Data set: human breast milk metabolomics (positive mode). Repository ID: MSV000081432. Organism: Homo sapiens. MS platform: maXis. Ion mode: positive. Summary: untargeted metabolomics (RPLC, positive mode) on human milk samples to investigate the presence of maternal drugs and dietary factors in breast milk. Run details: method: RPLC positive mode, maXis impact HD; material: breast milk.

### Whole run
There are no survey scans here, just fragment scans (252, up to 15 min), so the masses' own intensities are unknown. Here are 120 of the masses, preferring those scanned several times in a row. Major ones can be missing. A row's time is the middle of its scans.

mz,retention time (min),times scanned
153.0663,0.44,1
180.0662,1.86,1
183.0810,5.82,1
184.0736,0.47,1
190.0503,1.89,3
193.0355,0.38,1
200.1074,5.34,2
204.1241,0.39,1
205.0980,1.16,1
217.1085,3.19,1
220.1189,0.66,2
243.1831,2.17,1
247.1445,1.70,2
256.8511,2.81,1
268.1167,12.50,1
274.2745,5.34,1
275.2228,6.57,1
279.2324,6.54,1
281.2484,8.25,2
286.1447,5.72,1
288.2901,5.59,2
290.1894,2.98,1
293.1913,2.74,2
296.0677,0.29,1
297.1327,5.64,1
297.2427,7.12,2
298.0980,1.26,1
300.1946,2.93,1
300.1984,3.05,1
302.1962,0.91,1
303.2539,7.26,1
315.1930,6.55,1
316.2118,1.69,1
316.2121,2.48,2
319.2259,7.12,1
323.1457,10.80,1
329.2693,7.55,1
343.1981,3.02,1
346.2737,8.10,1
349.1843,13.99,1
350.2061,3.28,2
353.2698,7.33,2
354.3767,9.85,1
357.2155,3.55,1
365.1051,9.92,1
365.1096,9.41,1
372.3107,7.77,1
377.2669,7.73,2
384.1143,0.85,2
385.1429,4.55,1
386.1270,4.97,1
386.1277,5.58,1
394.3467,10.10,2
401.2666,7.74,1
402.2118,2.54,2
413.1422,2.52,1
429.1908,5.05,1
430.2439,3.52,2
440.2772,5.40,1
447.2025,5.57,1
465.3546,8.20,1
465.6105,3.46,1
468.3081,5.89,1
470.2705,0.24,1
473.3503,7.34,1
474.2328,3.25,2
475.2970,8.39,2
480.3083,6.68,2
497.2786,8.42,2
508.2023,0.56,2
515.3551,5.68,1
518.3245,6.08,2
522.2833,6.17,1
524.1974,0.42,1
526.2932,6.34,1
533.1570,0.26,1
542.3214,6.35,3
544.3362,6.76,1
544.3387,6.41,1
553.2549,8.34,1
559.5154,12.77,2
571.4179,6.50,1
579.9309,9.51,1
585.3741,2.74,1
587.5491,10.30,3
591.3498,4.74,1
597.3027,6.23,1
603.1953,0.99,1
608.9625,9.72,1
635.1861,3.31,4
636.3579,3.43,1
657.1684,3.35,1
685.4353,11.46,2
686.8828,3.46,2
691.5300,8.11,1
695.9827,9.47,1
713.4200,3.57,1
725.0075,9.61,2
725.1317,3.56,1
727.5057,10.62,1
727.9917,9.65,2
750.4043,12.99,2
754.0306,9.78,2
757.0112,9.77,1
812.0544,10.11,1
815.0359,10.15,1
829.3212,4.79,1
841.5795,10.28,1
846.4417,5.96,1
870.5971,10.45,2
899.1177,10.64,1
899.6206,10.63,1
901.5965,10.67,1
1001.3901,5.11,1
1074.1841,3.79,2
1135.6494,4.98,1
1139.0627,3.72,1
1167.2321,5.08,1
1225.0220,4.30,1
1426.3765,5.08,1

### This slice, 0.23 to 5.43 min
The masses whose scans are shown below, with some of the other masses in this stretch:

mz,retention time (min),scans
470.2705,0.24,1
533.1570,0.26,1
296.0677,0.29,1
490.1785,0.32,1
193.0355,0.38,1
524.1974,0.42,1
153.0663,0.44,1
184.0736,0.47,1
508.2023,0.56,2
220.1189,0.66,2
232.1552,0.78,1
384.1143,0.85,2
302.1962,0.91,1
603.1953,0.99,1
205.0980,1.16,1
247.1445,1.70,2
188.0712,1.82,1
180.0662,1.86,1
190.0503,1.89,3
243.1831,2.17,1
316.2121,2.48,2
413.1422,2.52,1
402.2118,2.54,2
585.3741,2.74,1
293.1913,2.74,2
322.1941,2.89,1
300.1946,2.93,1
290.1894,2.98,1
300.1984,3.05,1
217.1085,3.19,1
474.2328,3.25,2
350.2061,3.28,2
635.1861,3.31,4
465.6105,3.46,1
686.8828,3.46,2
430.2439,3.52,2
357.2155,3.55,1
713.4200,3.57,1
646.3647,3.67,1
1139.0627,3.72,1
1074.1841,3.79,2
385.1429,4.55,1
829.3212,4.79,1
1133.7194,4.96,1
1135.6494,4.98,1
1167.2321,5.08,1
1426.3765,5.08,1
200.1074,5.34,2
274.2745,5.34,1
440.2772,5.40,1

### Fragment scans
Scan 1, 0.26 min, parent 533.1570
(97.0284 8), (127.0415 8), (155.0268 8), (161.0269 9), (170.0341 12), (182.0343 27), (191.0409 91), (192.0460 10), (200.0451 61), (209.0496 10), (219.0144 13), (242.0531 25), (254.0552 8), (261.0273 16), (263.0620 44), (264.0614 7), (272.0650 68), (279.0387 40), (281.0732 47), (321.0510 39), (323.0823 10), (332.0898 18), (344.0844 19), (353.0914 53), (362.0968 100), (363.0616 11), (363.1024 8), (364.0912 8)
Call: Neutral losses: C6H12O6 to 353.0914, C12H20O10 to 209.0496. No formula scored well. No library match.

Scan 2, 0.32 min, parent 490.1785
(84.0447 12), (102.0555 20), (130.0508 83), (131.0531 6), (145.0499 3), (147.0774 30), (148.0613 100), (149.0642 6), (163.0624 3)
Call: Probably not a sample metabolite as such: magnesium adduct ion, MgC17H30N4O11+. Confidence 0.56.

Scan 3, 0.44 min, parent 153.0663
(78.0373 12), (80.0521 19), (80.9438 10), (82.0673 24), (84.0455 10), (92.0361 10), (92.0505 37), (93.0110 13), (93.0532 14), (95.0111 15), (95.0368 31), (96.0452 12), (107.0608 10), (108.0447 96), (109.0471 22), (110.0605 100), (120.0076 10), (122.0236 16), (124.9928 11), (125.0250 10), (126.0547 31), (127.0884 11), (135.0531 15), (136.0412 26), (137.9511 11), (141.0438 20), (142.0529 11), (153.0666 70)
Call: [M+H]+ of C7H8N2O2; best candidate, uncertain: N1-Methyl-2-pyridone-5-carboxamide, Cn1cc(C(N)=O)ccc1=O. Confidence 0.58.
Assigned peaks:
  84.0455 C4H6NO+ (loss of C3H3NO)
  92.0505 C6H6N+ (loss of CH3NO2)
  96.0452 C5H6NO+ (loss of C2H3NO)
  107.0608 C6H7N2+ (loss of CH2O2)
  108.0447 C6H6NO+ (loss of CH3NO)
  110.0605 C6H8NO+ (loss of HNCO)
  122.0236 C6H4NO2+ (loss of CH5N)
  126.0547 C6H8NO2+ (loss of HCN)
  136.0412 C7H6NO2+ (loss of NH3)
  153.0666 C7H9N2O2+ precursor
Candidates for C7H8N2O2 [M+H]+, with the chance of each:
  N1-Methyl-2-pyridone-5-carboxamide, Cn1cc(C(N)=O)ccc1=O: 0.58
  something else: 0.42

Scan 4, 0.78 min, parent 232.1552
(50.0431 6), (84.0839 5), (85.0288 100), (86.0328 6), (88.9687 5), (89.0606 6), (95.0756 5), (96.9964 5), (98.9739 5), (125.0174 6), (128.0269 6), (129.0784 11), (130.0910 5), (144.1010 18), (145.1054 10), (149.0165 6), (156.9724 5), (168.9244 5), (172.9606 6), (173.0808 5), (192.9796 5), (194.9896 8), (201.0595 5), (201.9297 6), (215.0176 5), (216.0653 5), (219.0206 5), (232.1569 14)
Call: [M+H]+ of CAR 4:0, C11H21NO4 (rule-based lipid annotation).
Assigned peaks:
  85.0288 C4H5O2+ (loss of C7H17NO2)
  89.0606 C4H9O2+ (loss of C7H13NO2)
  144.1010 C7H14NO2+ (loss of C4H8O2)
  173.0808 C8H13O4+ (loss of C3H9N)
  232.1569 C11H22NO4+ precursor

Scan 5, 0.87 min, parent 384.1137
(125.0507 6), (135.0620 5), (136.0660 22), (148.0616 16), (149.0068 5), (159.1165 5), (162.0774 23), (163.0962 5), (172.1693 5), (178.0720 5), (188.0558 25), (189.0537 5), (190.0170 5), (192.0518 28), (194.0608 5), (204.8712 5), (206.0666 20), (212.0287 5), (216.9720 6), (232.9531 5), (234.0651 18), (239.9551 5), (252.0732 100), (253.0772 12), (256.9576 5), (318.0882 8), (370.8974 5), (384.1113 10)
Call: Tentative: S-N6-succinyladenosine (C14H17N5O8, [M+H]+), n1cnc2c(ncn2C2OC(CO)C(O)C2O)c1NC(CC(=O)O)C(=O)O, or a close isomer.
Assigned peaks:
  252.0732 C9H10N5O4+ (loss of C5H8O4)
  384.1113 C14H18N5O8+ precursor

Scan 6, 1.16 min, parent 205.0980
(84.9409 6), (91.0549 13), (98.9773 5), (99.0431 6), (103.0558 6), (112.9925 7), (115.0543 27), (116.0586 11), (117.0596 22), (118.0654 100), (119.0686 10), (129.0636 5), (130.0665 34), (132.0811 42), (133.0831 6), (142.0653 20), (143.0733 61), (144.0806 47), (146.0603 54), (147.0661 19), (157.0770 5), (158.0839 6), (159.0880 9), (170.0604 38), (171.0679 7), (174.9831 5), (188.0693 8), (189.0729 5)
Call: Tentative: Tryptophan (C11H12N2O2, [M+H]+), NC(Cc1c[nH]c2ccccc12)C(=O)O, or a close isomer.
Assigned peaks:
  91.0549 C7H7+ (loss of C4H6N2O2)
  115.0543 C9H7+ (loss of C2H6N2O2)
  118.0654 C8H8N+ (loss of C3H5NO2)
  130.0665 C9H8N+ (loss of C2H5NO2)
  132.0811 C9H10N+ (loss of C2H3NO2)
  142.0653 C10H8N+ (loss of CH5NO2)
  144.0806 C10H10N+ (loss of CH3NO2)
  146.0603 C9H8NO+ (loss of C2H5NO)
  170.0604 C11H8NO+ (loss of H2O + NH3)
  188.0693 C11H10NO2+ (loss of NH3)

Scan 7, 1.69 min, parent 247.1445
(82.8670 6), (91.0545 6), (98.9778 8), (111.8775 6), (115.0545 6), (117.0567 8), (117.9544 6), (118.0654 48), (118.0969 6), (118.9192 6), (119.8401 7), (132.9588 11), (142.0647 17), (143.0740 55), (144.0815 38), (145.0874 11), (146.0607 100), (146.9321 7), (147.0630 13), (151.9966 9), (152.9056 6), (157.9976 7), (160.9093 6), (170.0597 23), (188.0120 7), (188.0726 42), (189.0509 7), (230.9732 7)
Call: Ion formula C14H19N2O2+; adduct and structure open. Confidence 1.00.
Assigned peaks:
  91.0545 C7H7+ (loss of C7H12N2O2)
  115.0545 C9H7+ (loss of C5H12N2O2)
  118.0654 C8H8N+ (loss of C6H11NO2)
  142.0647 C10H8N+ (loss of C4H11NO2)
  144.0815 C10H10N+ (loss of C4H9NO2)
  146.0607 C9H8NO+ (loss of C5H11NO)
  170.0597 C11H8NO+
  188.0726 C11H10NO2+ (loss of C3H9N)

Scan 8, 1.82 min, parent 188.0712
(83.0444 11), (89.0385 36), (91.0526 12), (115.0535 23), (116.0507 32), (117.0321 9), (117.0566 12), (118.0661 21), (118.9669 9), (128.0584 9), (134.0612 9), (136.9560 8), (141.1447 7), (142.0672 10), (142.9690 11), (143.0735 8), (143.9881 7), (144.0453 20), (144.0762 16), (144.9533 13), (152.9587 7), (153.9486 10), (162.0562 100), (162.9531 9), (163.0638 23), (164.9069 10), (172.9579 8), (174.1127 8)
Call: Ion formula C11H10NO2+; adduct and structure open. Confidence 0.98.
Assigned peaks:
  89.0385 C7H5+ (loss of C4H5NO2)
  115.0535 C9H7+ (loss of C2H3NO2)
  116.0507 C8H6N+ (loss of C3H4O2)
  117.0321 C8H5O+ (loss of C3H5NO)
  118.0661 C8H8N+ (loss of C3H2O2)
  134.0612 C8H8NO+ (loss of C3H2O)
  144.0453 C9H6NO+ (loss of C2H4O)
  162.0562 C9H8NO2+ (loss of C2H2)

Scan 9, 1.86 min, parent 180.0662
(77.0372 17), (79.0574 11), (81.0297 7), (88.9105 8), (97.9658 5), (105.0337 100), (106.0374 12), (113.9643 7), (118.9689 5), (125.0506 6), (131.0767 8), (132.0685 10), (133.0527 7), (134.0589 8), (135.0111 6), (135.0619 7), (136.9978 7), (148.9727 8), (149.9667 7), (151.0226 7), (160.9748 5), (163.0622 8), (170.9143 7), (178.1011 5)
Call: Ion formula C9H10NO3+; adduct and structure open. Confidence 0.99.
Assigned peaks:
  77.0372 C6H5+ (loss of C3H5NO3)
  105.0337 C7H5O+ (loss of C2H5NO2)
  134.0589 C8H8NO+ (loss of CH2O2)

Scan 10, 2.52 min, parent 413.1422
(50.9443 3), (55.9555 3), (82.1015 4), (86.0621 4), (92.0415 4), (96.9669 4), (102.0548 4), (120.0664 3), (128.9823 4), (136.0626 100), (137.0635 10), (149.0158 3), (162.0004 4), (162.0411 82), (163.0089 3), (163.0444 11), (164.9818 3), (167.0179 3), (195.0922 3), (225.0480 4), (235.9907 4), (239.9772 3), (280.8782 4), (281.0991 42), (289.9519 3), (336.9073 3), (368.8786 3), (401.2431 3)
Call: Formula C15H20N6O8, ion [M+H]+. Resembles N6-Threonylcarbamoyladenosine (CC(O)C(NC(=O)Nc1ncnc2c1ncn2C1OC(CO)C(O)C1O)C(=O)O) but not peak for peak; possibly an isomer.
Assigned peaks:
  102.0548 C4H8NO2+
  120.0664 C4H10NO3+
  136.0626 C5H6N5+

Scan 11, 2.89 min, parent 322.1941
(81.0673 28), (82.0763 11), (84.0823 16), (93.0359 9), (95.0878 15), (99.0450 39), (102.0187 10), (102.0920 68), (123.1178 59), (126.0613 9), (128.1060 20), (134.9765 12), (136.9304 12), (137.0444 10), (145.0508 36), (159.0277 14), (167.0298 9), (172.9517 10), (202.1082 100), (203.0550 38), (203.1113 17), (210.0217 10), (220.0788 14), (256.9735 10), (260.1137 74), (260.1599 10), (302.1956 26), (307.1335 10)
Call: Fragments with one fitting formula: 123.1178 C9H15+, 102.0187 C3H4NO3+, 84.0823 C5H10N+. Commonly read as 84.0823 (lysine or pipecolate immonium), though other structures fit. No formula scored well. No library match.

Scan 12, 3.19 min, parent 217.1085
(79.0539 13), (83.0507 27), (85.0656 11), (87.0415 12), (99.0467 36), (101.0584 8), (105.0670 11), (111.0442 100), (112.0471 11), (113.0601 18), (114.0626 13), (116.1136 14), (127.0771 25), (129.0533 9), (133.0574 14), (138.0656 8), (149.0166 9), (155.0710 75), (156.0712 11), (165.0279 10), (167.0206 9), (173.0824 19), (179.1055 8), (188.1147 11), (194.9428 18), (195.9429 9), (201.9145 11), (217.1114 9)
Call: [M+H]+ of C10H16O5; best candidate, uncertain: Lactone G (AA-DEG), O=C1CCCCC(=O)OCCOCCO1. This scan alone may not settle the call. Confidence 0.55.
Assigned peaks:
  79.0539 C6H7+ (loss of C4H10O5)
  83.0507 C5H7O+ (loss of C5H10O4)
  85.0656 C5H9O+ (loss of C5H8O4)
  101.0584 C5H9O2+ (loss of C5H8O3)
  111.0442 C6H7O2+ (loss of C4H10O3)
  113.0601 C6H9O2+ (loss of C4H8O3)
  127.0771 C7H11O2+ (loss of C3H6O3)
  129.0533 C6H9O3+ (loss of C4H8O2)
  155.0710 C8H11O3+ (loss of C2H6O2)
  173.0824 C8H13O4+ (loss of C2H4O)
Candidates for C10H16O5 [M+H]+, with the chance of each:
  Lactone G (AA-DEG), O=C1CCCCC(=O)OCCOCCO1: 0.55
  something else: 0.45

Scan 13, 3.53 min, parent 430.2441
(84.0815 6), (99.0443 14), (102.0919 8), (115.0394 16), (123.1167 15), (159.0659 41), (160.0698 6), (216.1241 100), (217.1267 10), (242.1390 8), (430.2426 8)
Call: Likely COC(=O)CCC(=O)OCCN1C(C)(C)CC(OC(=O)CCC(=O)OC)CC1(C)C (C21H35NO8, [M+H]+). Confidence 0.78.
Assigned peaks:
  84.0815 C5H10N+ tetrahydropyridinium (piperidine type)
  99.0443 C5H7O2+
  102.0919 C5H12NO+
  115.0394 C5H7O3+ (*C(=O)CCC(=O)OC)
  123.1167 C9H15+
  159.0659 C7H11O4+ (*CCOC(=O)CCC(=O)OC)
  216.1241 C10H18NO4+
  242.1390 C12H20NO4+ (loss of C9H16O4)
  430.2426 C21H36NO8+ precursor
Candidates for C21H35NO8 [M+H]+, with the chance of each:
  COC(=O)CCC(=O)OCCN1C(C)(C)CC(OC(=O)CCC(=O)OC)CC1(C)C: 0.78
  something else: 0.22

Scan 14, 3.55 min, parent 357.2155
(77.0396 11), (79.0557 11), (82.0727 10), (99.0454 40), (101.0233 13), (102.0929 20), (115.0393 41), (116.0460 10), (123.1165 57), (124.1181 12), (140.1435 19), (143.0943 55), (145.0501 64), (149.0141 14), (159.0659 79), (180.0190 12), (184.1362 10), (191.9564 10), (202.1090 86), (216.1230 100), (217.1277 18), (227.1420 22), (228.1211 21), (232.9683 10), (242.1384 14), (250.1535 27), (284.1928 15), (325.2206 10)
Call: Probably not a sample metabolite as such: magnesium adduct ion, MgC17H34N2O2Cl+. Confidence 0.51.

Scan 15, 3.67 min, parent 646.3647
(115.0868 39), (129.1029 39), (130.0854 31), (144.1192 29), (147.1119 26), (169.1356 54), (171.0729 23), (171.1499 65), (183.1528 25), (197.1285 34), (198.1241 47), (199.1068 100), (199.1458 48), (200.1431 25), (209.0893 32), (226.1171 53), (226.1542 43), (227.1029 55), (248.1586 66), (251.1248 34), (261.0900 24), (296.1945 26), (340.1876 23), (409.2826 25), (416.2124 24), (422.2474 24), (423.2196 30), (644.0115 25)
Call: Fragments with one fitting formula: 169.1356 C9H17N2O+, 147.1119 C6H15N2O2+, 115.0868 C5H11N2O+. No formula scored well. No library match.

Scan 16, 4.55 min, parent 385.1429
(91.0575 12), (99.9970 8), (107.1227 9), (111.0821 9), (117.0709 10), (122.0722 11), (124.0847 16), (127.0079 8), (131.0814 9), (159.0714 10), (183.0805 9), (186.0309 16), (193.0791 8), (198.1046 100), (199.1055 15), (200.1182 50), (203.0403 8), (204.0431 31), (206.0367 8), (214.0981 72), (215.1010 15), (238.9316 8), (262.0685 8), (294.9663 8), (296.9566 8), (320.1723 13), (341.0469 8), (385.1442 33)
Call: C18H21N6O2S+; most likely C18H20N6O2S as [M+H]+. No structure assigned. This scan alone may not settle the call. Confidence 0.89.
Assigned peaks:
  91.0575 C4H11S+
  111.0821 C7H11O+
  117.0709 C9H9+
  122.0722 C6H8N3+
  131.0814 C5H11N2O2+
  183.0805 C13H11O+
  193.0791 C10H13N2S+ (loss of C8H8N4O2)
  200.1182 C12H14N3+ (loss of C6H7N3O2S)
  214.0981 C12H12N3O+ (loss of C6H9N3OS)
  385.1442 C18H21N6O2S+ precursor
Candidates for C18H20N6O2S [M+H]+, with the chance of each:
  Cc1cc(C)nc(Nc2ccc(S(=O)(=O)Nc3nc(C)cc(C)n3)cc2)n1 (in silico): 0.18
  something else: 0.82

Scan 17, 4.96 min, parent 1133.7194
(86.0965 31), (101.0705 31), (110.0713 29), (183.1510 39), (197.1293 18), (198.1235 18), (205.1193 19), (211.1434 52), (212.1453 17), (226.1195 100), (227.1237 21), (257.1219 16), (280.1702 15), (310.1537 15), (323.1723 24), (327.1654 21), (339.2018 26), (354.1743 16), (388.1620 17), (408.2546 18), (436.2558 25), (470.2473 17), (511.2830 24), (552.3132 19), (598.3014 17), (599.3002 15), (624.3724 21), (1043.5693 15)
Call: Fragments with one fitting formula: 101.0705 C4H9N2O+, 86.0965 C5H12N+. Commonly read as 86.0965 (leucine or isoleucine immonium), though other structures fit. No formula scored well. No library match.

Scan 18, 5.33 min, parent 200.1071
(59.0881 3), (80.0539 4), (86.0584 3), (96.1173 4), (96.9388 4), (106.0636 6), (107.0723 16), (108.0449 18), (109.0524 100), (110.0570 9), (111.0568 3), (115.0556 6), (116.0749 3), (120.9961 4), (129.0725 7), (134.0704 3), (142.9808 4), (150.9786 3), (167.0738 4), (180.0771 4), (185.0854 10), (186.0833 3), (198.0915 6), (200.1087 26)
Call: C13H14NO+; most likely C13H13NO as [M+H]+. No structure assigned. Confidence 0.94.
Assigned peaks:
  108.0449 C6H6NO+ (loss of C7H8)
  115.0556 C9H7+ (loss of C4H7NO)
  200.1087 C13H14NO+ precursor

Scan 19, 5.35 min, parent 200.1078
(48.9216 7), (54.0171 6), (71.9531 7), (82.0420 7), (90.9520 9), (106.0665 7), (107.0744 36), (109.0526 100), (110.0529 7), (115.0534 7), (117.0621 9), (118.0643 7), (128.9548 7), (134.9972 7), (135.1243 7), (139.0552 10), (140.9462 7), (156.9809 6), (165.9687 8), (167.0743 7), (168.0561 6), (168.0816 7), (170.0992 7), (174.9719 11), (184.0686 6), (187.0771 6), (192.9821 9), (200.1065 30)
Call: C13H14NO+; most likely C13H13NO as [M+H]+. No structure assigned. Confidence 0.88.
Assigned peaks:
  106.0665 C7H8N+ (loss of C6H6O)
  115.0534 C9H7+ (loss of C4H7NO)
  118.0643 C8H8N+ (loss of C5H6O)
  139.0552 C11H7+ (loss of C2H7NO)
  168.0816 C12H10N+ (loss of CH4O)
  200.1065 C13H14NO+ precursor
Candidates for C13H13NO [M+H]+, with the chance of each:
  p-(p-Toluidino)phenol, Cc1ccc(Nc2ccc(O)cc2)cc1: 0.22
  3-(4-methylanilino)phenol, Cc1ccc(Nc2cccc(O)c2)cc1: 0.08
  something else: 0.70

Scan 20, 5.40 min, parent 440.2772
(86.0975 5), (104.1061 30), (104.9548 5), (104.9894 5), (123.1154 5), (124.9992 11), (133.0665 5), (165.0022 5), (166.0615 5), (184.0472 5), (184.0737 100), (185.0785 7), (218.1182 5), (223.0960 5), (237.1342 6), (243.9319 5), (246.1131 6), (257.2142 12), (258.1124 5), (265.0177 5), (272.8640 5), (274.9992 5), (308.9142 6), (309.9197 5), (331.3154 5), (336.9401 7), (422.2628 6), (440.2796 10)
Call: Fragments are those of a lysophosphatidylcholine. Mass fits LPC 12:0, C20H42NO7P, as [M+H]+. The spectrum gives chain length, not branching or attachment site.
Assigned peaks:
  86.0975 C5H12N+
  104.1061 C5H14NO+
  124.9992 C2H6O4P+
  133.0665 C9H9O+
  166.0615 C5H13NO3P+
  184.0737 C5H15NO4P+
  218.1182 C13H16NO2+
  223.0960 C12H15O4+
  246.1131 C7H21NO6P+ (loss of C13H22O)
  258.1124 C8H21NO6P+ (loss of C12H22O)
  440.2796 C20H43NO7P+ precursor

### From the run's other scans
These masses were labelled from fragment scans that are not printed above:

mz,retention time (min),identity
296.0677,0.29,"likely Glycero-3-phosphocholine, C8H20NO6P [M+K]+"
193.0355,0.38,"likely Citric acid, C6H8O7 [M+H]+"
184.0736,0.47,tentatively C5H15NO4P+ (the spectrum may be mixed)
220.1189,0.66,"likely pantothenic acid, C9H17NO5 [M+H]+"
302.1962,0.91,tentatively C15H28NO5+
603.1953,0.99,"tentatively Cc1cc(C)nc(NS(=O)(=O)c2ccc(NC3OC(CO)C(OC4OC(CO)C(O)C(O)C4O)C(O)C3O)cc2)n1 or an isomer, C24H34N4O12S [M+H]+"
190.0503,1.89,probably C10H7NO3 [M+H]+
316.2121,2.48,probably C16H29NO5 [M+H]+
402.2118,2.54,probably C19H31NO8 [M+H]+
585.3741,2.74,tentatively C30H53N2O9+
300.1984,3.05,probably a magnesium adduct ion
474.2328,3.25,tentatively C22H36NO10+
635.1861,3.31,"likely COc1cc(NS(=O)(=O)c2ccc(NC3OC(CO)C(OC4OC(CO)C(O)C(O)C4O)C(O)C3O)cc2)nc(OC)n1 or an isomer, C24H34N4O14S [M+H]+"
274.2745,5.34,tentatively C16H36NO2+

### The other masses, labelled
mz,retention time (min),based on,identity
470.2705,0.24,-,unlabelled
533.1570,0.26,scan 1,unlabelled
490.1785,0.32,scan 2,probably a magnesium adduct ion
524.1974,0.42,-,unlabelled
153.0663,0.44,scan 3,"tentatively N1-Methyl-2-pyridone-5-carboxamide, C7H8N2O2 [M+H]+"
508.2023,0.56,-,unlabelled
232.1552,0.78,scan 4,"CAR 4:0, C11H21NO4 [M+H]+"
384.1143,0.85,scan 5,"tentatively S-N6-succinyladenosine or an isomer, C14H17N5O8 [M+H]+"
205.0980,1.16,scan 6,"tentatively Tryptophan or an isomer, C11H12N2O2 [M+H]+"
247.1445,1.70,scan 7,C14H19N2O2+
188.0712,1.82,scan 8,C11H10NO2+
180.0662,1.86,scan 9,C9H10NO3+
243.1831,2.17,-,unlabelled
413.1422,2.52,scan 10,"tentatively N6-Threonylcarbamoyladenosine or an isomer, C15H20N6O8 [M+H]+"
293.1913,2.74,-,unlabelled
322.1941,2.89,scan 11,unlabelled
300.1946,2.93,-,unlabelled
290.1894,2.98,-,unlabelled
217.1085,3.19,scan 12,"tentatively Lactone G (AA-DEG), C10H16O5 [M+H]+, usually a lab contaminant"
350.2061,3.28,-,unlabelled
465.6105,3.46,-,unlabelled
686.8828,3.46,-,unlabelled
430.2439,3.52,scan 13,"likely COC(=O)CCC(=O)OCCN1C(C)(C)CC(OC(=O)CCC(=O)OC)CC1(C)C, C21H35NO8 [M+H]+, usually a lab contaminant"
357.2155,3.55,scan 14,probably a magnesium adduct ion
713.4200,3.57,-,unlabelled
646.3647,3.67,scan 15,unlabelled
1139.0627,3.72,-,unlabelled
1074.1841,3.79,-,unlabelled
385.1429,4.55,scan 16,probably C18H20N6O2S [M+H]+
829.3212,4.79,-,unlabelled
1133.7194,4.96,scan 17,unlabelled
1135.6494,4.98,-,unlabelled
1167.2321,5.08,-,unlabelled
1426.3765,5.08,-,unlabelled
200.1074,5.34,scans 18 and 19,probably C13H13NO [M+H]+
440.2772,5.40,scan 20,"LPC 12:0, C20H42NO7P [M+H]+"